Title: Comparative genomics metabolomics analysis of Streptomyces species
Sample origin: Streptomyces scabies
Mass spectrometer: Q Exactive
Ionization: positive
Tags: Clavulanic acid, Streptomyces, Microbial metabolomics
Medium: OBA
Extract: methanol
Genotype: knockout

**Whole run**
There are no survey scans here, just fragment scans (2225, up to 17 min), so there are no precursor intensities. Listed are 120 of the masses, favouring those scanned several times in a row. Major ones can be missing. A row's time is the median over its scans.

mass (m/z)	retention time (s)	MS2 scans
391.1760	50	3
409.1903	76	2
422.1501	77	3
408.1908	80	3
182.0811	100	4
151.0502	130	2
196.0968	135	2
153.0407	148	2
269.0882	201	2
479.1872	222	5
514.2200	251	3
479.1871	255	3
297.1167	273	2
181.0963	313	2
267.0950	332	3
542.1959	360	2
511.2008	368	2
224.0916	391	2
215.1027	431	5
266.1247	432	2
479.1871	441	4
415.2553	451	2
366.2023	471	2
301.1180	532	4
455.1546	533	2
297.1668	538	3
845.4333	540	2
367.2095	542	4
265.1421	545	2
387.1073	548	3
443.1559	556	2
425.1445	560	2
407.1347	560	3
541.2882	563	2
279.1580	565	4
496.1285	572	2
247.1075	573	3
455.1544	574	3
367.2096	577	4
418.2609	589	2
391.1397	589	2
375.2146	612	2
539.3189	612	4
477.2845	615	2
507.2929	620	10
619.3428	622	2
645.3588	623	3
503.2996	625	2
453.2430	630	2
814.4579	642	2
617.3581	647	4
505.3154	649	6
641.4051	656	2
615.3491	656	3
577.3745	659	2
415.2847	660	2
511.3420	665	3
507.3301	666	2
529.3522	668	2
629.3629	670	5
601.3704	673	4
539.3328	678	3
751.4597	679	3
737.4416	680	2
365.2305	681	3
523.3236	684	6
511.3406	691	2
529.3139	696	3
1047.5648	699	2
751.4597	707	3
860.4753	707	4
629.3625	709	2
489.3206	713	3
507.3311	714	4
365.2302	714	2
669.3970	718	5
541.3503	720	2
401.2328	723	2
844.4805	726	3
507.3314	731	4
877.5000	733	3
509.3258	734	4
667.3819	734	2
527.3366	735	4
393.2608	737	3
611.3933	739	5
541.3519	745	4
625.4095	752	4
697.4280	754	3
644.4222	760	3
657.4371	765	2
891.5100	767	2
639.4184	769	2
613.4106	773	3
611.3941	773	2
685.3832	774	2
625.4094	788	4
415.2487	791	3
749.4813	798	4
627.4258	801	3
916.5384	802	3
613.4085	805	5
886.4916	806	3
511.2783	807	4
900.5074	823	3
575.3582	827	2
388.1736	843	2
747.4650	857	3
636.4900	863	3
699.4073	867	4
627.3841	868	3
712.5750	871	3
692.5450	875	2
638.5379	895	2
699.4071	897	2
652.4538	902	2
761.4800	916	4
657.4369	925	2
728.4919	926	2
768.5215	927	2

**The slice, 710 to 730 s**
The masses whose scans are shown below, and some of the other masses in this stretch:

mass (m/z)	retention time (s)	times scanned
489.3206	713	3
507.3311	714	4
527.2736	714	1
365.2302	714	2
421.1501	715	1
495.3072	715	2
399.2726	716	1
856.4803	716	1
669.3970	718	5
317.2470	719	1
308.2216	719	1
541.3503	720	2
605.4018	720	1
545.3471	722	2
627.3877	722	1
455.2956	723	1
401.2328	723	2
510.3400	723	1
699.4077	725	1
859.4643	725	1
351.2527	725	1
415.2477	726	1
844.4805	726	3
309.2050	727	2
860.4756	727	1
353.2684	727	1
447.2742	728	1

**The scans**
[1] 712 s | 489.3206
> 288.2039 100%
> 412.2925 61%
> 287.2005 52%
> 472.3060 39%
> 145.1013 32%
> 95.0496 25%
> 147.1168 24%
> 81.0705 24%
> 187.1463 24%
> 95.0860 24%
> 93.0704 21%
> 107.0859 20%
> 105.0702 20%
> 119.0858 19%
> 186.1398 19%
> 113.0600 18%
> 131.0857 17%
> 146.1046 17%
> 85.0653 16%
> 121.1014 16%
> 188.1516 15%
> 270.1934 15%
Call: C29H45O6+; most likely C29H44O6 as [M+H]+. No structure assigned. Confidence 0.71.
Candidates for C29H44O6 [M+H]+, with the chance of each:
- CC(=O)OC1CC(C)COC12OC1CC3C4CC(=O)C5CC(O)CCC5(C)C4CCC3(C)C1C2C (0.16)
- other (0.84)
Annotated peaks:
- 287.2005 C19H27O2+
- 186.1398 C14H18+•
- 147.1168 C11H15+
- 145.1013 C11H13+
- 131.0857 C10H11+
- 121.1014 C9H13+
- 119.0858 C9H11+
- 113.0600 C6H9O2+
- 107.0859 C8H11+
- 105.0702 C8H9+
- 95.0860 C7H11+
- 95.0496 C6H7O+
- 93.0704 C7H9+
- 85.0653 C5H9O+
- 81.0705 C6H9+

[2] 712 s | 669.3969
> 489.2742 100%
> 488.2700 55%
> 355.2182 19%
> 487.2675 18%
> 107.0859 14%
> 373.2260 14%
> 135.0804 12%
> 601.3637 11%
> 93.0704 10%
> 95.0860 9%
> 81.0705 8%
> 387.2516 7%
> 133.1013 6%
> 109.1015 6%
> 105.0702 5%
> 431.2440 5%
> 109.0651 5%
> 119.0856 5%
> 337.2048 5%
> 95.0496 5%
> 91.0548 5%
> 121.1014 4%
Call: By mass alone: 135.0804 C9H11O+, 133.1013 C10H13+, 109.1015 C8H13+, 107.0859 C8H11+, 105.0702 C8H9+, 95.0860 C7H11+, 93.0704 C7H9+. No confident formula. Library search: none.

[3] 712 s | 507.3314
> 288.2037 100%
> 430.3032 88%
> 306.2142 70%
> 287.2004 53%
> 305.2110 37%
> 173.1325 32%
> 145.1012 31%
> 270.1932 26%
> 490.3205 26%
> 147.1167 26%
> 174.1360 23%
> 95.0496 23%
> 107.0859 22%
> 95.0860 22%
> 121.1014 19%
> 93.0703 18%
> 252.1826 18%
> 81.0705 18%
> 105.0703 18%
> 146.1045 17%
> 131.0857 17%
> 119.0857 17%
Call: C29H47O7+; most likely C29H46O7 as [M+H]+. No structure assigned. Confidence 0.94.
Annotated peaks:
- 305.2110 C19H29O3+
- 287.2004 C19H27O2+
- 173.1325 C13H17+
- 147.1167 C11H15+
- 145.1012 C11H13+
- 131.0857 C10H11+
- 121.1014 C9H13+
- 119.0857 C9H11+
- 107.0859 C8H11+
- 105.0703 C8H9+
- 95.0860 C7H11+
- 95.0496 C6H7O+
- 93.0703 C7H9+
- 81.0705 C6H9+

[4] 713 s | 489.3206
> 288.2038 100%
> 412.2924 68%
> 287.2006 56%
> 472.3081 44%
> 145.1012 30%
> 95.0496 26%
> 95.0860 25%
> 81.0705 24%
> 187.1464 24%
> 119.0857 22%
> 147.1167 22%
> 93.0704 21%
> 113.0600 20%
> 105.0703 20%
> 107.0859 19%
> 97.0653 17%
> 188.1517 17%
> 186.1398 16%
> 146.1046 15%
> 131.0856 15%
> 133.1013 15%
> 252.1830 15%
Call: C29H45O6+; most likely C29H44O6 as [M+H]+. No structure assigned. Confidence 0.71.
Candidates for C29H44O6 [M+H]+, with the chance of each:
- CC(=O)OC1CC(C)COC12OC1CC3C4CC(=O)C5CC(O)CCC5(C)C4CCC3(C)C1C2C (0.16)
- other (0.84)
Annotated peaks:
- 287.2006 C19H27O2+
- 186.1398 C14H18+•
- 147.1167 C11H15+
- 145.1012 C11H13+
- 133.1013 C10H13+
- 131.0856 C10H11+
- 119.0857 C9H11+
- 113.0600 C6H9O2+
- 107.0859 C8H11+
- 105.0703 C8H9+
- 97.0653 C6H9O+
- 95.0860 C7H11+
- 95.0496 C6H7O+
- 93.0704 C7H9+
- 81.0705 C6H9+

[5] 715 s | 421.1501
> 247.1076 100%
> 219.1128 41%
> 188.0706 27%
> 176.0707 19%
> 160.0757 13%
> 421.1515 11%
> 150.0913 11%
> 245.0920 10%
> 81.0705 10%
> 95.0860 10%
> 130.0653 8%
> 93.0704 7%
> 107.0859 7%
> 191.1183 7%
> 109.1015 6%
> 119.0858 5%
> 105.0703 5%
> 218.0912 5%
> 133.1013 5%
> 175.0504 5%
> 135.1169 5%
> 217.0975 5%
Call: C22H21N4O5+; most likely C22H20N4O5 as [M+H]+. No structure assigned. Confidence 0.90. Likely class: Carboxylic acids and derivatives.
Candidates, with the chance of each:
- CN1C(=O)C(Cc2c[nH]c3cccc([N+](=O)[O-])c23)N(C)C(=O)C1=Cc1cccc(O)c1 as [M+H]+ (in silico) (0.19)
- Thaxtomin A, CN1C(=O)C(O)(Cc2cccc(O)c2)N(C)C(=O)C1Cc1c[nH]c2cccc([N+](=O)[O-])c12 as [M+H-H2O]+ (0.06)
- other (0.75)
Annotated peaks:
- 421.1515 C22H21N4O5+ precursor
- 247.1076 C13H15N2O3+
- 245.0920 C13H13N2O3+
- 219.1128 C12H15N2O2+
- 217.0975 C12H13N2O2+
- 191.1183 C11H15N2O+
- 188.0706 C11H10NO2+
- 176.0707 C10H10NO2+
- 175.0504 C9H7N2O2+
- 160.0757 C10H10NO+
- 150.0913 C9H12NO+
- 135.1169 C10H15+
- 133.1013 C10H13+
- 130.0653 C9H8N+
- 119.0858 C9H11+
- 109.1015 C8H13+
- 107.0859 C8H11+
- 105.0703 C8H9+
- 95.0860 C7H11+
- 93.0704 C7H9+
- 81.0705 C6H9+

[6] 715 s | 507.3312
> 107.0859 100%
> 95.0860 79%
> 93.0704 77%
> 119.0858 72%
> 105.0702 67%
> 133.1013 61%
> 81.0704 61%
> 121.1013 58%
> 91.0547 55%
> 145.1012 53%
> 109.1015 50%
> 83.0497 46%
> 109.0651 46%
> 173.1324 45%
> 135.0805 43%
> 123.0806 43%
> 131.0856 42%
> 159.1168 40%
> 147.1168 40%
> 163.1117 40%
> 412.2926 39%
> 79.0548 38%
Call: Ion formula C29H47O7+; adduct and structure open. Confidence 0.97.
Annotated peaks:
- 173.1324 C13H17+
- 163.1117 C11H15O+
- 159.1168 C12H15+
- 147.1168 C11H15+
- 145.1012 C11H13+
- 135.0805 C9H11O+
- 133.1013 C10H13+
- 131.0856 C10H11+
- 123.0806 C8H11O+
- 121.1013 C9H13+
- 119.0858 C9H11+
- 109.1015 C8H13+
- 109.0651 C7H9O+
- 107.0859 C8H11+
- 105.0702 C8H9+
- 95.0860 C7H11+
- 93.0704 C7H9+
- 91.0547 C7H7+
- 83.0497 C5H7O+
- 81.0704 C6H9+
- 79.0548 C6H7+

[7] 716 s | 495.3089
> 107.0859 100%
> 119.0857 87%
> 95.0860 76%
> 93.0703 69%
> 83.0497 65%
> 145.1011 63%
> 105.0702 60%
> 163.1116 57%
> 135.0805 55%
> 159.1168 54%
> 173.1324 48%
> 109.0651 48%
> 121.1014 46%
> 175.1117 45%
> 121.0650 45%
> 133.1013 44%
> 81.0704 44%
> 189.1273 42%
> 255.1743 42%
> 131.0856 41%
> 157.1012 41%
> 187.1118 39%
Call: Ion formula probably C31H43O5+. Confidence 0.81.
Annotated peaks:
- 255.1743 C18H23O+
- 189.1273 C13H17O+
- 187.1118 C13H15O+
- 175.1117 C12H15O+
- 173.1324 C13H17+
- 163.1116 C11H15O+
- 159.1168 C12H15+
- 157.1012 C12H13+
- 145.1011 C11H13+
- 135.0805 C9H11O+
- 133.1013 C10H13+
- 131.0856 C10H11+
- 121.1014 C9H13+
- 121.0650 C8H9O+
- 119.0857 C9H11+
- 109.0651 C7H9O+
- 107.0859 C8H11+
- 105.0702 C8H9+
- 95.0860 C7H11+
- 93.0703 C7H9+
- 83.0497 C5H7O+
- 81.0704 C6H9+

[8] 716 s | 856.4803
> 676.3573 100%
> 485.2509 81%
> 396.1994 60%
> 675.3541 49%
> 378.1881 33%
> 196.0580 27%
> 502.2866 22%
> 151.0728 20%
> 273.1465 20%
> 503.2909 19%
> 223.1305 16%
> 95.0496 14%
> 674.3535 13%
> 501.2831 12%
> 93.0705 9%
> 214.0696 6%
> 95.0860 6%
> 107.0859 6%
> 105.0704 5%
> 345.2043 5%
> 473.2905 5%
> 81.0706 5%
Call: By mass alone: 107.0859 C8H11+, 105.0704 C8H9+, 95.0860 C7H11+, 95.0496 C6H7O+, 93.0705 C7H9+. No confident formula. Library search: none.

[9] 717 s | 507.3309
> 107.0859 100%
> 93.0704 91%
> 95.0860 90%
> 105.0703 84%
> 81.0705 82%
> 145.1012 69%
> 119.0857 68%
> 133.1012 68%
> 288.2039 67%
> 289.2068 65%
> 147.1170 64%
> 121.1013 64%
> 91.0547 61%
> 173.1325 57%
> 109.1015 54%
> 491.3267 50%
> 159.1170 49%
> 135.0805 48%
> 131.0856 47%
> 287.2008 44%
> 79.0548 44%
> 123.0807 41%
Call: Ion formula C29H47O7+; adduct and structure open. Confidence 0.97.
Annotated peaks:
- 287.2008 C19H27O2+
- 173.1325 C13H17+
- 159.1170 C12H15+
- 147.1170 C11H15+
- 145.1012 C11H13+
- 135.0805 C9H11O+
- 133.1012 C10H13+
- 131.0856 C10H11+
- 123.0807 C8H11O+
- 121.1013 C9H13+
- 119.0857 C9H11+
- 109.1015 C8H13+
- 107.0859 C8H11+
- 105.0703 C8H9+
- 95.0860 C7H11+
- 93.0704 C7H9+
- 91.0547 C7H7+
- 81.0705 C6H9+
- 79.0548 C6H7+

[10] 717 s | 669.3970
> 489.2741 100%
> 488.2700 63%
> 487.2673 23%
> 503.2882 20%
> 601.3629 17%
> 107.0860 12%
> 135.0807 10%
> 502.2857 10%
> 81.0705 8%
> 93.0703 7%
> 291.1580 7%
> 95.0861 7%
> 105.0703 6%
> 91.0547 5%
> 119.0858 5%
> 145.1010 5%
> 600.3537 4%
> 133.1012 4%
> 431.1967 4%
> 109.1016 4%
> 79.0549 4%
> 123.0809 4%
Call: By mass alone: 135.0807 C9H11O+, 107.0860 C8H11+, 105.0703 C8H9+, 95.0861 C7H11+, 93.0703 C7H9+, 91.0547 C7H7+. No confident formula. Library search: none.

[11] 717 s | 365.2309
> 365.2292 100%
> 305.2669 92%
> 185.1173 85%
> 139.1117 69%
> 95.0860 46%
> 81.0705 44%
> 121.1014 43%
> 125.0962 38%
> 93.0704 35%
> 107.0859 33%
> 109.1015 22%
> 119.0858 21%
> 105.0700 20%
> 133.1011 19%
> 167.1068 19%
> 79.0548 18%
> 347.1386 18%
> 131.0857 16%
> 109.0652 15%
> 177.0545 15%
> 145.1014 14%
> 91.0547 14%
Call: By mass alone: 145.1014 C11H13+, 139.1117 C9H15O+, 133.1011 C10H13+, 131.0857 C10H11+, 125.0962 C8H13O+, 121.1014 C9H13+, 119.0858 C9H11+, 109.1015 C8H13+, 109.0652 C7H9O+, 107.0859 C8H11+, 105.0700 C8H9+, 95.0860 C7H11+, 93.0704 C7H9+, 91.0547 C7H7+. Commonly read as 91.0547 (benzyl or tropylium), though other structures fit. No confident formula. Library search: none.

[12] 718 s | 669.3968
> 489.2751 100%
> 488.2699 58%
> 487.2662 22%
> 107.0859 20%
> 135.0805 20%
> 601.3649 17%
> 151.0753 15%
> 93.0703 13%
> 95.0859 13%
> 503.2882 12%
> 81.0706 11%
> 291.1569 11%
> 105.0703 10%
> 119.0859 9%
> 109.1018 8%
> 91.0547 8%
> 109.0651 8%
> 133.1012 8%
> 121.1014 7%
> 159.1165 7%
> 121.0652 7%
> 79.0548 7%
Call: By mass alone: 135.0805 C9H11O+, 133.1012 C10H13+, 121.1014 C9H13+, 121.0652 C8H9O+, 119.0859 C9H11+, 109.1018 C8H13+, 109.0651 C7H9O+, 107.0859 C8H11+, 105.0703 C8H9+, 95.0859 C7H11+, 93.0703 C7H9+, 91.0547 C7H7+, 79.0548 C6H7+. No confident formula. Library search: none.

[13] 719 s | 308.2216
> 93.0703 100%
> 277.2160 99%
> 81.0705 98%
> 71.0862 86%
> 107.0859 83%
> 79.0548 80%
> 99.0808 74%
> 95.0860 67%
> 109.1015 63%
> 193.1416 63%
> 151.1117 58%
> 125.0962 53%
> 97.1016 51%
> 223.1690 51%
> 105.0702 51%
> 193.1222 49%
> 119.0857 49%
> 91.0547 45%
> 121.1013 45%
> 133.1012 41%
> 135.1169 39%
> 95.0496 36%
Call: Ion formula probably C18H30NO3+. Confidence 0.87.
Annotated peaks:
- 223.1690 C14H23O2+ loss of C4H7NO
- 193.1222 C12H17O2+
- 151.1117 C10H15O+
- 135.1169 C10H15+
- 133.1012 C10H13+
- 125.0962 C8H13O+
- 121.1013 C9H13+
- 119.0857 C9H11+
- 109.1015 C8H13+
- 107.0859 C8H11+
- 105.0702 C8H9+
- 99.0808 C6H11O+
- 97.1016 C7H13+
- 95.0860 C7H11+
- 95.0496 C6H7O+
- 93.0703 C7H9+
- 91.0547 C7H7+
- 81.0705 C6H9+
- 79.0548 C6H7+
- 71.0862 C5H11+

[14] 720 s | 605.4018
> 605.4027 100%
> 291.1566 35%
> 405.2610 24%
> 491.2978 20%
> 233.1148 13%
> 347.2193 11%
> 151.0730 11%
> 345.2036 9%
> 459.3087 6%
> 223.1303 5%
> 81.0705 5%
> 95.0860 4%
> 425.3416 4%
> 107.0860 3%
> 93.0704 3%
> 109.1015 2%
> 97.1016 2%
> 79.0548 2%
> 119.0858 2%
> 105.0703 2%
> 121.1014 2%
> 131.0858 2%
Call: C33H58NaO8+; most likely C33H58O8 as [M+Na]+. No structure assigned. Confidence 0.96.
Annotated peaks:
- 605.4027 C33H58NaO8+ precursor
- 491.2978 C26H44NaO7+
- 459.3087 C26H44NaO5+
- 405.2610 C22H38NaO5+
- 347.2193 C19H32NaO4+
- 345.2036 C19H30NaO4+
- 291.1566 C15H24NaO4+
- 233.1148 C12H18NaO3+
- 223.1303 C11H20NaO3+
- 151.0730 C7H12NaO2+
- 131.0858 C10H11+
- 121.1014 C9H13+
- 119.0858 C9H11+
- 109.1015 C8H13+
- 107.0860 C8H11+
- 105.0703 C8H9+
- 97.1016 C7H13+
- 95.0860 C7H11+
- 93.0704 C7H9+
- 81.0705 C6H9+
- 79.0548 C6H7+

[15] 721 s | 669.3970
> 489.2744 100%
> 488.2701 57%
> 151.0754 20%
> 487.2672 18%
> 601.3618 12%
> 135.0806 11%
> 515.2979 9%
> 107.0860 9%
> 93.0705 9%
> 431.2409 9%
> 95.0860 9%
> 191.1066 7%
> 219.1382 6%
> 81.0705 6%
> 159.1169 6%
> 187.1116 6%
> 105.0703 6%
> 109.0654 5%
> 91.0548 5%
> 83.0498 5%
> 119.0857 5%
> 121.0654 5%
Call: By mass alone: 159.1169 C12H15+, 135.0806 C9H11O+, 121.0654 C8H9O+, 119.0857 C9H11+, 109.0654 C7H9O+, 107.0860 C8H11+, 105.0703 C8H9+, 95.0860 C7H11+, 93.0705 C7H9+, 91.0548 C7H7+. No confident formula. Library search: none.

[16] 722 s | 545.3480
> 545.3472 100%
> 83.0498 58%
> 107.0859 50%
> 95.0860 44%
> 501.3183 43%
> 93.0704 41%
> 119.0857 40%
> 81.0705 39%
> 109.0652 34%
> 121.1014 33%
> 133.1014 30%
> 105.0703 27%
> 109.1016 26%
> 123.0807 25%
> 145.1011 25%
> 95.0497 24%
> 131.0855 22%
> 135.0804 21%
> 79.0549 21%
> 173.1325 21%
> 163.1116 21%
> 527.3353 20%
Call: C32H49O7+; most likely C32H48O7 as [M+H]+. No structure assigned. Confidence 0.72.
Annotated peaks:
- 545.3472 C32H49O7+ precursor
- 173.1325 C13H17+
- 163.1116 C11H15O+
- 145.1011 C11H13+
- 135.0804 C9H11O+
- 133.1014 C10H13+
- 131.0855 C10H11+
- 123.0807 C8H11O+
- 121.1014 C9H13+
- 119.0857 C9H11+
- 109.1016 C8H13+
- 109.0652 C7H9O+
- 107.0859 C8H11+
- 105.0703 C8H9+
- 95.0860 C7H11+
- 95.0497 C6H7O+
- 93.0704 C7H9+
- 83.0498 C5H7O+
- 81.0705 C6H9+
- 79.0549 C6H7+

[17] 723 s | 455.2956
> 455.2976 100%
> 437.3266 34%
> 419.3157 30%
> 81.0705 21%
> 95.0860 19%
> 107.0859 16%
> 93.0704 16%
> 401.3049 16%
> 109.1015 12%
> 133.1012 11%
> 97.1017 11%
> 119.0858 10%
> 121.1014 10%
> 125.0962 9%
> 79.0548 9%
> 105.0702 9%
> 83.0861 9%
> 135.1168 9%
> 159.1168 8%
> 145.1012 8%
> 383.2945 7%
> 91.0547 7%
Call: By mass alone: 159.1168 C12H15+, 145.1012 C11H13+, 135.1168 C10H15+, 133.1012 C10H13+, 125.0962 C8H13O+, 121.1014 C9H13+, 119.0858 C9H11+, 109.1015 C8H13+, 107.0859 C8H11+, 105.0702 C8H9+, 97.1017 C7H13+, 95.0860 C7H11+, 93.0704 C7H9+, 91.0547 C7H7+, 83.0861 C6H11+, 81.0705 C6H9+, 79.0548 C6H7+. Commonly read as 91.0547 (benzyl or tropylium), though other structures fit. No confident formula. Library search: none.

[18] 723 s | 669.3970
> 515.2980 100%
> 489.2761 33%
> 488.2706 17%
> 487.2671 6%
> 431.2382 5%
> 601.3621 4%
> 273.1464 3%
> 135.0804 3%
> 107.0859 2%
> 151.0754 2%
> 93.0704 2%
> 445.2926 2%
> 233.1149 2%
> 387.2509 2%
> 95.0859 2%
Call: No confident formula. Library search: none.

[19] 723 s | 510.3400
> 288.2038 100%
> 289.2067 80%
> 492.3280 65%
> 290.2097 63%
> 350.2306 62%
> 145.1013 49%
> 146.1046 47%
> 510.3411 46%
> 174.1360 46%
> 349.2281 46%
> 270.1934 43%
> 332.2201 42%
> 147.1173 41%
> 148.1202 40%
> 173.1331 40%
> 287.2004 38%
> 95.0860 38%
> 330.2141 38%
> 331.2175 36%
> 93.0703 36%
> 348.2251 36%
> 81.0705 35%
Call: By mass alone: 173.1331 C13H17+, 147.1173 C11H15+, 145.1013 C11H13+, 95.0860 C7H11+, 93.0703 C7H9+, 81.0705 C6H9+. No confident formula. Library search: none.

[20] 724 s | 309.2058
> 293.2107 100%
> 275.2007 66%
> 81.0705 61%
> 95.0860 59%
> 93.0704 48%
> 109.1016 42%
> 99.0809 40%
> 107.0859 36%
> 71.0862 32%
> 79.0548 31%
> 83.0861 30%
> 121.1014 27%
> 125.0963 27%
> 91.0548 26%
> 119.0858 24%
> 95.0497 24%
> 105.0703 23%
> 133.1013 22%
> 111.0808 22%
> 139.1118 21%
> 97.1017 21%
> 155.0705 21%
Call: Ion formula C18H29O4+; adduct and structure open. Confidence 0.99.
Annotated peaks:
- 155.0705 C8H11O3+
- 139.1118 C9H15O+
- 133.1013 C10H13+
- 125.0963 C8H13O+
- 121.1014 C9H13+
- 119.0858 C9H11+
- 111.0808 C7H11O+
- 109.1016 C8H13+
- 107.0859 C8H11+
- 105.0703 C8H9+
- 99.0809 C6H11O+
- 97.1017 C7H13+
- 95.0860 C7H11+
- 95.0497 C6H7O+
- 93.0704 C7H9+
- 91.0548 C7H7+
- 83.0861 C6H11+
- 81.0705 C6H9+
- 79.0548 C6H7+
- 71.0862 C5H11+

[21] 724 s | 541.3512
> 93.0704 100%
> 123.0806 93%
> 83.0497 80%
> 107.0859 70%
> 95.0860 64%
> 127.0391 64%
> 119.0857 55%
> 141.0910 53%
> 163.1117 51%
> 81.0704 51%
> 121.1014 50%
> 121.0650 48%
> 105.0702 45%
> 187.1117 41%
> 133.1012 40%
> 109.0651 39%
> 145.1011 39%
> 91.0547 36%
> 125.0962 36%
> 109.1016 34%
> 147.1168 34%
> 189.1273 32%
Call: C33H49O6+; most likely C33H48O6 as [M+H]+. No structure assigned. Confidence 0.74.
Candidates for C33H48O6 [M+H]+, with the chance of each:
- Leptomycin, CCC(C=CC1OC(=O)C=CC1C)=CC(C)CC=CC(C)=CC(C)C(=O)C(C)C(O)C(C)CC(C)=CC(=O)O (0.19)
- other (0.81)
Annotated peaks:
- 189.1273 C13H17O+
- 187.1117 C13H15O+
- 163.1117 C11H15O+
- 147.1168 C11H15+
- 145.1011 C11H13+
- 141.0910 C8H13O2+
- 133.1012 C10H13+
- 127.0391 C6H7O3+
- 125.0962 C8H13O+
- 123.0806 C8H11O+
- 121.1014 C9H13+
- 121.0650 C8H9O+
- 119.0857 C9H11+
- 109.1016 C8H13+
- 109.0651 C7H9O+
- 107.0859 C8H11+
- 105.0702 C8H9+
- 95.0860 C7H11+
- 93.0704 C7H9+
- 91.0547 C7H7+
- 83.0497 C5H7O+
- 81.0704 C6H9+

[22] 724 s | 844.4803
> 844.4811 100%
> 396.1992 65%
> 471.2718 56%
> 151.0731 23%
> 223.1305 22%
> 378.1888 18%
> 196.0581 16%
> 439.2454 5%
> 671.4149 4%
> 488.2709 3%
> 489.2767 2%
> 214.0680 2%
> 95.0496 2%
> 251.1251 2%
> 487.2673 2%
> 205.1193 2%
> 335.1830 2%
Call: C44H71NNaO13+; most likely C44H71NO13 as [M+Na]+. No structure assigned. Confidence 0.99. Likely class: Macrolides and analogues.
Annotated peaks:
- 844.4811 C44H71NNaO13+ precursor
- 488.2709 C20H42NO12+
- 471.2718 C26H40NaO6+
- 439.2454 C25H36NaO5+
- 396.1992 C18H31NNaO7+
- 378.1888 C18H29NNaO6+
- 223.1305 C11H20NaO3+
- 196.0581 C7H11NNaO4+
- 151.0731 C7H12NaO2+

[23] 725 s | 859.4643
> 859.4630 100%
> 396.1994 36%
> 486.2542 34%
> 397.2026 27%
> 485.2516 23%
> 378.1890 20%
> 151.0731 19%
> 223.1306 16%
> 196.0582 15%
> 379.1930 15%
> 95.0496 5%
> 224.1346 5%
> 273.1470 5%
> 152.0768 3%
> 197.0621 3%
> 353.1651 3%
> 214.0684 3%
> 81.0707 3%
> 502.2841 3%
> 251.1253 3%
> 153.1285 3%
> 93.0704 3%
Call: By mass alone: 95.0496 C6H7O+, 93.0704 C7H9+. No confident formula. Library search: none.

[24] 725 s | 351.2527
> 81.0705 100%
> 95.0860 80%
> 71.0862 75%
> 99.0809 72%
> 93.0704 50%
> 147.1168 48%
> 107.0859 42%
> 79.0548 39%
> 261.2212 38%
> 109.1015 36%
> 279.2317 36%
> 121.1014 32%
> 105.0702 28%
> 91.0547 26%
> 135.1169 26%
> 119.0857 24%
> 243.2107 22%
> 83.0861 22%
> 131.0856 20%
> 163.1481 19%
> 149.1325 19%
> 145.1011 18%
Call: Ion formula C21H35O4+; adduct and structure open. Confidence 0.98.
Annotated peaks:
- 279.2317 C18H31O2+ loss of C3H4O2
- 261.2212 C18H29O+ loss of C3H6O3
- 243.2107 C18H27+
- 163.1481 C12H19+
- 149.1325 C11H17+
- 147.1168 C11H15+
- 145.1011 C11H13+
- 135.1169 C10H15+
- 131.0856 C10H11+
- 121.1014 C9H13+
- 119.0857 C9H11+
- 109.1015 C8H13+
- 107.0859 C8H11+
- 105.0702 C8H9+
- 99.0809 C6H11O+
- 95.0860 C7H11+
- 93.0704 C7H9+
- 91.0547 C7H7+
- 83.0861 C6H11+
- 81.0705 C6H9+
- 79.0548 C6H7+
- 71.0862 C5H11+

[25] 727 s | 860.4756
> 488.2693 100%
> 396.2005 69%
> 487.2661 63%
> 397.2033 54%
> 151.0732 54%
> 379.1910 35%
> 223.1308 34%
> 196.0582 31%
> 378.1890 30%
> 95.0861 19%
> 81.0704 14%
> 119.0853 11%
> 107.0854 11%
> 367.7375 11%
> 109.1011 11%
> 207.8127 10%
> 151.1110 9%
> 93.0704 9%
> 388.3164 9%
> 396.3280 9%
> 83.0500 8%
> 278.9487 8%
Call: Ion formula C44H71NNaO14+; adduct and structure open. Confidence 0.99. Likely class: Macrolides and analogues.
Annotated peaks:
- 487.2661 C26H40NaO7+
- 397.2033 C27H27NO2+•
- 396.2005 C18H31NNaO7+
- 379.1910 C24H27O4+
- 378.1890 C18H29NNaO6+
- 223.1308 C11H20NaO3+
- 196.0582 C7H11NNaO4+
- 151.1110 C10H15O+
- 151.0732 C7H12NaO2+
- 119.0853 C9H11+
- 109.1011 C8H13+
- 107.0854 C8H11+
- 95.0861 C7H11+
- 93.0704 C7H9+
- 83.0500 C5H7O+
- 81.0704 C6H9+

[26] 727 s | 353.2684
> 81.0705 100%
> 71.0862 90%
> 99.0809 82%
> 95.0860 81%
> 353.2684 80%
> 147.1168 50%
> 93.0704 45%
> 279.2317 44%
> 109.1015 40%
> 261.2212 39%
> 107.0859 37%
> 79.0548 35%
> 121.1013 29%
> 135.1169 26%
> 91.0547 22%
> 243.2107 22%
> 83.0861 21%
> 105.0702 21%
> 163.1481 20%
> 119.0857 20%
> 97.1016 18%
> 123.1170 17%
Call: Ion formula C21H37O4+; adduct and structure open. Confidence 1.00.
Annotated peaks:
- 353.2684 C21H37O4+ precursor
- 279.2317 C18H31O2+ loss of C3H6O2
- 261.2212 C18H29O+ loss of C3H8O3
- 243.2107 C18H27+
- 163.1481 C12H19+
- 147.1168 C11H15+
- 135.1169 C10H15+
- 123.1170 C9H15+
- 121.1013 C9H13+
- 119.0857 C9H11+
- 109.1015 C8H13+
- 107.0859 C8H11+
- 105.0702 C8H9+
- 99.0809 C6H11O+
- 97.1016 C7H13+
- 95.0860 C7H11+
- 93.0704 C7H9+
- 91.0547 C7H7+
- 83.0861 C6H11+
- 81.0705 C6H9+
- 79.0548 C6H7+
- 71.0862 C5H11+

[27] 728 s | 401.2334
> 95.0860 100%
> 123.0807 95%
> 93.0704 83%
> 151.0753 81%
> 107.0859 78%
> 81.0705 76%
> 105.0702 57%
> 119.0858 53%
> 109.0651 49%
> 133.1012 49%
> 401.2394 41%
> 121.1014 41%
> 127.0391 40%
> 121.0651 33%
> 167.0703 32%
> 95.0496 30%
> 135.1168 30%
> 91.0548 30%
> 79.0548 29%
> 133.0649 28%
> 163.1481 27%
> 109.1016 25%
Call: By mass alone: 163.1481 C12H19+, 135.1168 C10H15+, 133.1012 C10H13+, 127.0391 C6H7O3+, 123.0807 C8H11O+, 121.1014 C9H13+, 121.0651 C8H9O+, 119.0858 C9H11+, 109.1016 C8H13+, 109.0651 C7H9O+, 107.0859 C8H11+, 105.0702 C8H9+, 95.0860 C7H11+, 95.0496 C6H7O+, 93.0704 C7H9+, 91.0548 C7H7+, 81.0705 C6H9+, 79.0548 C6H7+. Commonly read as 91.0548 (benzyl or tropylium), though other structures fit. No confident formula. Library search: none.

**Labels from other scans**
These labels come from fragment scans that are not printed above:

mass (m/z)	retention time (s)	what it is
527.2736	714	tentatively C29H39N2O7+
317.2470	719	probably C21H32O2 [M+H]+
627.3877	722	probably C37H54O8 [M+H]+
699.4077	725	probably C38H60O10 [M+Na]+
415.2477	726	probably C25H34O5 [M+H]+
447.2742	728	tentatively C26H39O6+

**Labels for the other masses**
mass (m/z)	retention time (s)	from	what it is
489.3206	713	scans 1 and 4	probably C29H44O6 [M+H]+
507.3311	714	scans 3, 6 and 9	probably C29H46O7 [M+H]+
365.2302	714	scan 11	not assigned
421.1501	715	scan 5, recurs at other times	probably C22H20N4O5 [M+H]+ (perhaps background, or a peak's tail)
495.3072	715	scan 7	tentatively C31H43O5+
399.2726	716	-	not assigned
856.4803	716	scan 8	not assigned
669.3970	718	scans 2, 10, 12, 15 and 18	not assigned
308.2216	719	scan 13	tentatively C18H30NO3+
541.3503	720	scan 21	probably C33H48O6 [M+H]+
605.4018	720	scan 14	probably C33H58O8 [M+Na]+
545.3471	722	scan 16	probably C32H48O7 [M+H]+
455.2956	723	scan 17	not assigned
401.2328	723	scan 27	not assigned
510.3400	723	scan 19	not assigned
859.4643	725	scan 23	not assigned
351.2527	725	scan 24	C21H35O4+
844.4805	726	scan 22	probably C44H71NO13 [M+Na]+
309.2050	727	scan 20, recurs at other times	C18H29O4+ (perhaps background, or a peak's tail)
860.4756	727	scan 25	C44H71NNaO14+
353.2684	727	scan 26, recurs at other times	C21H37O4+ (perhaps background, or a peak's tail)